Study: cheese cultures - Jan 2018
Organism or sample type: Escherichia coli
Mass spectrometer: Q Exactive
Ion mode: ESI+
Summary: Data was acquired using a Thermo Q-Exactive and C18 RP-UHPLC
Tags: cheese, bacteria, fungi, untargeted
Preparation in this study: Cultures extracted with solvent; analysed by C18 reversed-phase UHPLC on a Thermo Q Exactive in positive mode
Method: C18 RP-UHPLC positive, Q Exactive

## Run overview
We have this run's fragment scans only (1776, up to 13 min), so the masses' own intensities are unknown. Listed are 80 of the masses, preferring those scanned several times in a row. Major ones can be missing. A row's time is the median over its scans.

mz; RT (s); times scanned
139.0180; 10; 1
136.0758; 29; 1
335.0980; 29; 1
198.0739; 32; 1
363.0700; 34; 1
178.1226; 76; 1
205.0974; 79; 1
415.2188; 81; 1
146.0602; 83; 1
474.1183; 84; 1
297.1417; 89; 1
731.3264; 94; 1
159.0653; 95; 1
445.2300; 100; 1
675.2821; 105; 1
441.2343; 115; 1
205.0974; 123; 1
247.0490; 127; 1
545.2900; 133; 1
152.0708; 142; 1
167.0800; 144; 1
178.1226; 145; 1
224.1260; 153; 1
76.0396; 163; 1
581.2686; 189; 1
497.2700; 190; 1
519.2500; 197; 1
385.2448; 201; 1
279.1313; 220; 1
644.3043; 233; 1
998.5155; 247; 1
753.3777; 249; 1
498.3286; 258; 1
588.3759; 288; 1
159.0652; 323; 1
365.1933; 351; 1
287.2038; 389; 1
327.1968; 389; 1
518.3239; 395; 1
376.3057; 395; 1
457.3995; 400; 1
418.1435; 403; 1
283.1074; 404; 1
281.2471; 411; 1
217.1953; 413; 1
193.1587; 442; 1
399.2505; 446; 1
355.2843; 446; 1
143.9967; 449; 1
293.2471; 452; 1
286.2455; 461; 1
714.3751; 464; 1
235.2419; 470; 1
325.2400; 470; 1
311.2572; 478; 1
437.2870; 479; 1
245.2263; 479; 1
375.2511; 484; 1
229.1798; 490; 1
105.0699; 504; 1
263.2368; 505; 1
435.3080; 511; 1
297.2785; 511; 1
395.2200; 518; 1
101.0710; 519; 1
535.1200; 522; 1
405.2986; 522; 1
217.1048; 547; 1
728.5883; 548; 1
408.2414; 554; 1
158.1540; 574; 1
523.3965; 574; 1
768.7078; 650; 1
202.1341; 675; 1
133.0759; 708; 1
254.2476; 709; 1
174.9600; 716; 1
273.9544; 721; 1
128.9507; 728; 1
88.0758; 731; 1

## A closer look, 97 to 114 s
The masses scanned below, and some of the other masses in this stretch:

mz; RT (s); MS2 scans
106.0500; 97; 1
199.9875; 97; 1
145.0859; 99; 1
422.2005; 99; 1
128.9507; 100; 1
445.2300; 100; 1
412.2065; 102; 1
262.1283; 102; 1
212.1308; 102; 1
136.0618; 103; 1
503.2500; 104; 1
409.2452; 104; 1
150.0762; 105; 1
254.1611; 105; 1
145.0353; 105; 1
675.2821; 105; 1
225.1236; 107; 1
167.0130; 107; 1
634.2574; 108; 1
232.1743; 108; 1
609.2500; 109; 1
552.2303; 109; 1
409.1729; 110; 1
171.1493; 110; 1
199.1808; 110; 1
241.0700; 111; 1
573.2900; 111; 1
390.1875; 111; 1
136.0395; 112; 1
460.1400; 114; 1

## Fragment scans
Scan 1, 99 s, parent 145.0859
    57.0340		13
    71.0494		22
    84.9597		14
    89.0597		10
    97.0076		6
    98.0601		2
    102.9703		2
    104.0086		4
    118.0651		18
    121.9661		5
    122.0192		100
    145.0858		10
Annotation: Composition C7H13O3+; not identified further. Much of the strong signal is not assigned to this ion.

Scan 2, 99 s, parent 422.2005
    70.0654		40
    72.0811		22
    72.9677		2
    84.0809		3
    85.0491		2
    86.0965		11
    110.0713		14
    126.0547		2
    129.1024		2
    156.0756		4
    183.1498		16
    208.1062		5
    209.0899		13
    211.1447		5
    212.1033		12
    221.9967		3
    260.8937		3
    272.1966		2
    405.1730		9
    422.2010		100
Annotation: Mass differences fit NH3 to 405.1730. Fragments with one fitting formula: 129.1024 C6H13N2O+, 110.0713 C5H8N3+, 86.0965 C5H12N+, 84.0809 C5H10N+, 72.0811 C4H10N+, 70.0654 C4H8N+.

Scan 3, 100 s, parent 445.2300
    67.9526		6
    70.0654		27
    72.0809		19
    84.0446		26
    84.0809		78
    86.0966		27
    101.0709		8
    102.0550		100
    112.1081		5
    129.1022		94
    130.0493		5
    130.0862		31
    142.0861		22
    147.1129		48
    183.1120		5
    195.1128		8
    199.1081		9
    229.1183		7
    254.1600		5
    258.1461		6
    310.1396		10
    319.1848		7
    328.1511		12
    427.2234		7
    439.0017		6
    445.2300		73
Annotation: Fragments with one fitting formula: 147.1129 C6H15N2O2+, 142.0861 C7H12NO2+, 130.0862 C6H12NO2+, 130.0493 C5H8NO3+, 129.1022 C6H13N2O+, 102.0550 C4H8NO2+, 101.0709 C4H9N2O+, 86.0966 C5H12N+, 84.0809 C5H10N+, 84.0446 C4H6NO+, 72.0809 C4H10N+, 70.0654 C4H8N+. Formula candidates: C19H33N4O8+ 0.09.

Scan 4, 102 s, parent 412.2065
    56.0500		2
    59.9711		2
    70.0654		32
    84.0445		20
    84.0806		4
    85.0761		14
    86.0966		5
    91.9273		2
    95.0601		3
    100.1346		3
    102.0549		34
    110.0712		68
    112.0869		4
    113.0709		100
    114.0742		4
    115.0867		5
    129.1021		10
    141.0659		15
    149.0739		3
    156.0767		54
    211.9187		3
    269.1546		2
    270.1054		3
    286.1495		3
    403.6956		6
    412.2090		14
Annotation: Fragments with one fitting formula: 156.0767 C6H10N3O2+, 141.0659 C6H9N2O2+, 129.1021 C6H13N2O+, 113.0709 C5H9N2O+, 110.0712 C5H8N3+, 102.0549 C4H8NO2+, 85.0761 C4H9N2+, 84.0445 C4H6NO+, 70.0654 C4H8N+.

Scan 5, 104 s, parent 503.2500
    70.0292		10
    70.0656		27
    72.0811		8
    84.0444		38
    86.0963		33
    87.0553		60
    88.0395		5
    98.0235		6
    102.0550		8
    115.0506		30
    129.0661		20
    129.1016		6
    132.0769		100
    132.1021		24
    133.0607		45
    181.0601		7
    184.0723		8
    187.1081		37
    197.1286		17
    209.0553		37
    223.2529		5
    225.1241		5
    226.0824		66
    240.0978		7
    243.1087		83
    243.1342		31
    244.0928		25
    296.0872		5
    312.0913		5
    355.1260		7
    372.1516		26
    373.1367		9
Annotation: Fragments with one fitting formula: 132.1021 C6H14NO2+, 129.0661 C5H9N2O2+, 115.0506 C4H7N2O2+, 102.0550 C4H8NO2+, 98.0235 C4H4NO2+, 88.0395 C3H6NO2+, 87.0553 C3H7N2O+, 86.0963 C5H12N+, 84.0444 C4H6NO+, 72.0811 C4H10N+, 70.0656 C4H8N+, 70.0292 C3H4NO+. Formula candidates: C25H35N4O7+ 0.13.

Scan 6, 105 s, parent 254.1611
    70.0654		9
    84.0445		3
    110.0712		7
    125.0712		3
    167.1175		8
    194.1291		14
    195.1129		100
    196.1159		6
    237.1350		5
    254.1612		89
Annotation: Tentatively Verpacamide A, NC(N)=NCCCC1NC(=O)C2CCCN2C1=O or a related isomer (C11H19N5O2, [M+H]+). Estimated probability 0.60.
Peaks:
  70.0654 = C4H8N+
  110.0712 = C5H8N3+
  167.1175 = C9H15N2O+ (C2H5N3O lost)
  194.1291 = C10H16N3O+ (CH4N2O lost)
  195.1129 = C10H15N2O2+ (CH5N3 lost)
  237.1350 = C11H17N4O2+ (NH3 lost)
  254.1612 = C11H20N5O2+ precursor

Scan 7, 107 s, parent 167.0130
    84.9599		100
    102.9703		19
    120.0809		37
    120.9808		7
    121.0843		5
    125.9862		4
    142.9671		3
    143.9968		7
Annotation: Reads as calcium adduct ion (CaC5H7N2O2+). Estimated probability 0.86.

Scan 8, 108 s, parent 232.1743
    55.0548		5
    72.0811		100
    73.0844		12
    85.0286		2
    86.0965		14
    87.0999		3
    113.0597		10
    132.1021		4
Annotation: Fragments with one fitting formula: 86.0965 C5H12N+, 72.0811 C4H10N+, 55.0548 C4H7+.

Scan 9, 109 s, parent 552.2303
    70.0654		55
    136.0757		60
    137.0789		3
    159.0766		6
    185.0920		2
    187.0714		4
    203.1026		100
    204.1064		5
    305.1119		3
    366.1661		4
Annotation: Tentatively CC(NC(=O)C(N)CC(=O)O)C(=O)NC(Cc1ccc(O)cc1)C(=O)N1CCCC1C(=O)NC(CO)C(=O)O or a related isomer (C24H33N5O10, [M+H]+). Estimated probability 0.52. Class: Polypeptides.
Candidates for C24H33N5O10 [M+H]+, with the chance of each:
  CC(NC(=O)C(N)CC(=O)O)C(=O)NC(Cc1ccc(O)cc1)C(=O)N1CCCC1C(=O)NC(CO)C(=O)O, p=24%
  NCC(=O)NC(CCC(=O)O)C(=O)NC(Cc1ccc(O)cc1)C(=O)N1CCCC1C(=O)NC(CO)C(=O)O (in silico), p=3%
  not listed, p=73%
Peaks:
  70.0654 = C4H8N+
  136.0757 = C8H10NO+
  159.0766 = C6H11N2O3+
  203.1026 = C8H15N2O4+

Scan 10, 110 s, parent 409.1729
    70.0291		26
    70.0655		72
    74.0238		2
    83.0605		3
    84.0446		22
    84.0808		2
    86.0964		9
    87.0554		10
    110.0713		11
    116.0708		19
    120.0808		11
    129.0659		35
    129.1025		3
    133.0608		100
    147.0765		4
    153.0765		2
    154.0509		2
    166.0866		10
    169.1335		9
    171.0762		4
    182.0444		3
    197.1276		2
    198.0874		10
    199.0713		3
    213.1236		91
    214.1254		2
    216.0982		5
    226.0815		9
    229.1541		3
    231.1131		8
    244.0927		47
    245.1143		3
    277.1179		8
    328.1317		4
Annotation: Tentatively Asp-Gln-Phe, NC(=O)CCC(NC(=O)C(N)CC(=O)O)C(=O)NC(Cc1ccccc1)C(=O)O or a related isomer (C18H24N4O7, [M+H]+). Estimated probability 0.52.
Candidates for C18H24N4O7 [M+H]+, with the chance of each:
  Asp-Gln-Phe, NC(=O)CCC(NC(=O)C(N)CC(=O)O)C(=O)NC(Cc1ccccc1)C(=O)O, p=28%
  not listed, p=72%
Peaks:
  70.0291 = C3H4NO+
  70.0655 = C4H8N+
  84.0446 = C4H6NO+
  86.0964 = C5H12N+
  87.0554 = C3H7N2O+
  110.0713 = C5H8N3+
  116.0708 = C5H10NO2+
  120.0808 = C8H10N+
  129.0659 = C5H9N2O2+
  133.0608 = C4H9N2O3+
  166.0866 = C9H12NO2+
  169.1335 = C9H17N2O+
  198.0874 = C8H12N3O3+
  213.1236 = C10H17N2O3+
  216.0982 = C8H14N3O4+
  226.0815 = C9H12N3O4+
  231.1131 = C13H15N2O2+
  244.0927 = C9H14N3O5+
  277.1179 = C14H17N2O4+

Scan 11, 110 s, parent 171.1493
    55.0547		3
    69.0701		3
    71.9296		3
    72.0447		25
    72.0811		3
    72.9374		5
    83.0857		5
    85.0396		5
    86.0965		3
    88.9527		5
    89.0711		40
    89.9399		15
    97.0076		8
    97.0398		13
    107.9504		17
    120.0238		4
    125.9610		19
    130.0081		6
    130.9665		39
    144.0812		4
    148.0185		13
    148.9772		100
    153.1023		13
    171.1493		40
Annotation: Tentative composition C9H19N2O+. Much of the strong signal is not assigned to this ion.

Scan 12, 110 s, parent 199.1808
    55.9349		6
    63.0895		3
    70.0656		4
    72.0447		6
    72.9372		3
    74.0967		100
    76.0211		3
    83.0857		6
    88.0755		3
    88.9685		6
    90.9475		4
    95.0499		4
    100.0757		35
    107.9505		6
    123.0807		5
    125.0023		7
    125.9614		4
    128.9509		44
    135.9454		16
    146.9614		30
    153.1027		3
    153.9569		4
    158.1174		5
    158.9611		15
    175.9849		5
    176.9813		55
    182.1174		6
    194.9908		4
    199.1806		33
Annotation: Likely formula C11H22N2O ([M+H]+, ion C11H23N2O+).

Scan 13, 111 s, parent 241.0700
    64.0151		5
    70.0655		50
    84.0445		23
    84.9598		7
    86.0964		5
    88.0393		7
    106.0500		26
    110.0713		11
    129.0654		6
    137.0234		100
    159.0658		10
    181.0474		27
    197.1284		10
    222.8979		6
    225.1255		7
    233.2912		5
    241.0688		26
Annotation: Fragments with one fitting formula: 129.0654 C5H9N2O2+, 110.0713 C5H8N3+, 106.0500 C3H8NO3+, 88.0393 C3H6NO2+, 84.0445 C4H6NO+, 70.0655 C4H8N+.

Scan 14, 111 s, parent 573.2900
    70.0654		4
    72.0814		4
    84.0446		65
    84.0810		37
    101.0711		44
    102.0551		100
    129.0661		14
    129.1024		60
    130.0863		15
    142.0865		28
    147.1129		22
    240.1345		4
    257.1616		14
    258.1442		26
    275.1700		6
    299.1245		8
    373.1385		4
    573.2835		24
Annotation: Fragments with one fitting formula: 147.1129 C6H15N2O2+, 142.0865 C7H12NO2+, 130.0863 C6H12NO2+, 129.1024 C6H13N2O+, 129.0661 C5H9N2O2+, 102.0551 C4H8NO2+, 101.0711 C4H9N2O+, 84.0810 C5H10N+, 84.0446 C4H6NO+.

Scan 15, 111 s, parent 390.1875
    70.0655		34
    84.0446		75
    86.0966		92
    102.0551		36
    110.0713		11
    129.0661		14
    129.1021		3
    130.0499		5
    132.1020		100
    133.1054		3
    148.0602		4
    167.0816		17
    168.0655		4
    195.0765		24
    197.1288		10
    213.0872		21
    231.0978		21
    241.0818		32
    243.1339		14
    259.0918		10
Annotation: Tentatively Glu-Glu-Leu, CC(C)CC(NC(=O)C(CCC(=O)O)NC(=O)C(N)CCC(=O)O)C(=O)O or a related isomer (C16H27N3O8, [M+H]+). Estimated probability 0.52.
Candidates for C16H27N3O8 [M+H]+, with the chance of each:
  Glu-Glu-Leu, CC(C)CC(NC(=O)C(CCC(=O)O)NC(=O)C(N)CCC(=O)O)C(=O)O, p=34%
  Glu-Glu-Ile, CCC(C)C(NC(=O)C(CCC(=O)O)NC(=O)C(N)CCC(=O)O)C(=O)O, p=10%
  not listed, p=56%
Peaks:
  70.0655 = C4H8N+
  84.0446 = C4H6NO+
  86.0966 = C5H12N+
  102.0551 = C4H8NO2+
  110.0713 = C5H8N3+
  129.0661 = C5H9N2O2+
  130.0499 = C5H8NO3+
  132.1020 = C6H14NO2+
  167.0816 = C8H11N2O2+
  168.0655 = C8H10NO3+
  195.0765 = C9H11N2O3+
  197.1288 = C10H17N2O2+
  213.0872 = C9H13N2O4+
  231.0978 = C9H15N2O5+
  241.0818 = C10H13N2O5+
  243.1339 = C11H19N2O4+
  259.0918 = C10H15N2O6+

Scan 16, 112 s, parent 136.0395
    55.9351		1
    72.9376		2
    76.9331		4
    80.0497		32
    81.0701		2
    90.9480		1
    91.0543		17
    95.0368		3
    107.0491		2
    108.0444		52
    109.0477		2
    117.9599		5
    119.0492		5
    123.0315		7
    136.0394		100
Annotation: Likely 5-Aminosalicylic acid, Nc1ccc(O)c(C(=O)O)c1 or a close isomer (C7H7NO3, [M+H-H2O]+). Estimated probability 0.87. Class: Benzene and substituted derivatives.
Candidates for C7H7NO3 [M+H-H2O]+, with the chance of each:
  5-Aminosalicylic acid, Nc1ccc(O)c(C(=O)O)c1, p=24%
  not listed, p=76%
Peaks:
  80.0497 = C5H6N+ (C2O2 lost)
  108.0444 = C6H6NO+ (CO lost)
  123.0315 = C6H5NO2+•
  136.0394 = C7H6NO2+ precursor

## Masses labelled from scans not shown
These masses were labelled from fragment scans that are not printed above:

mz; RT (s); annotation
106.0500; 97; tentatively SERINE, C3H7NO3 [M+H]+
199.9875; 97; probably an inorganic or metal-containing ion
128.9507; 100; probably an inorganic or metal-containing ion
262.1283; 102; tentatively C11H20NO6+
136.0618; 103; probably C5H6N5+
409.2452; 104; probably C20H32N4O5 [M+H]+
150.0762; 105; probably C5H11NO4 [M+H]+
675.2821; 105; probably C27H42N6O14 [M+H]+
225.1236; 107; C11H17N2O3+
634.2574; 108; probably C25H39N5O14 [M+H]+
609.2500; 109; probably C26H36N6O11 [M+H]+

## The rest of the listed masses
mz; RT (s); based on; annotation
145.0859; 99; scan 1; probably C7H13O3+ (the spectrum may be mixed)
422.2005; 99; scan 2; not assigned
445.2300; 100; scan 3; not assigned
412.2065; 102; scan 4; not assigned
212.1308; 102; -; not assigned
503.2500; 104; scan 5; not assigned
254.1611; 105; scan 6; tentatively Verpacamide A or an isomer, C11H19N5O2 [M+H]+
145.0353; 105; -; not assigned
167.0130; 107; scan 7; probably a calcium adduct ion
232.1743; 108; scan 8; not assigned
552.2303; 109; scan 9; tentatively CC(NC(=O)C(N)CC(=O)O)C(=O)NC(Cc1ccc(O)cc1)C(=O)N1CCCC1C(=O)NC(CO)C(=O)O or an isomer, C24H33N5O10 [M+H]+
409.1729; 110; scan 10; tentatively Asp-Gln-Phe or an isomer, C18H24N4O7 [M+H]+
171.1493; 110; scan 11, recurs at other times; tentatively C9H19N2O+ (the spectrum may be mixed) (perhaps background, or a peak's tail)
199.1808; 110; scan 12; probably C11H22N2O [M+H]+
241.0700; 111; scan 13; not assigned
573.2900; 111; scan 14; not assigned
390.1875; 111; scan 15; tentatively Glu-Glu-Leu or an isomer, C16H27N3O8 [M+H]+
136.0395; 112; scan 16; likely 5-Aminosalicylic acid or an isomer, C7H7NO3 [M+H-H2O]+
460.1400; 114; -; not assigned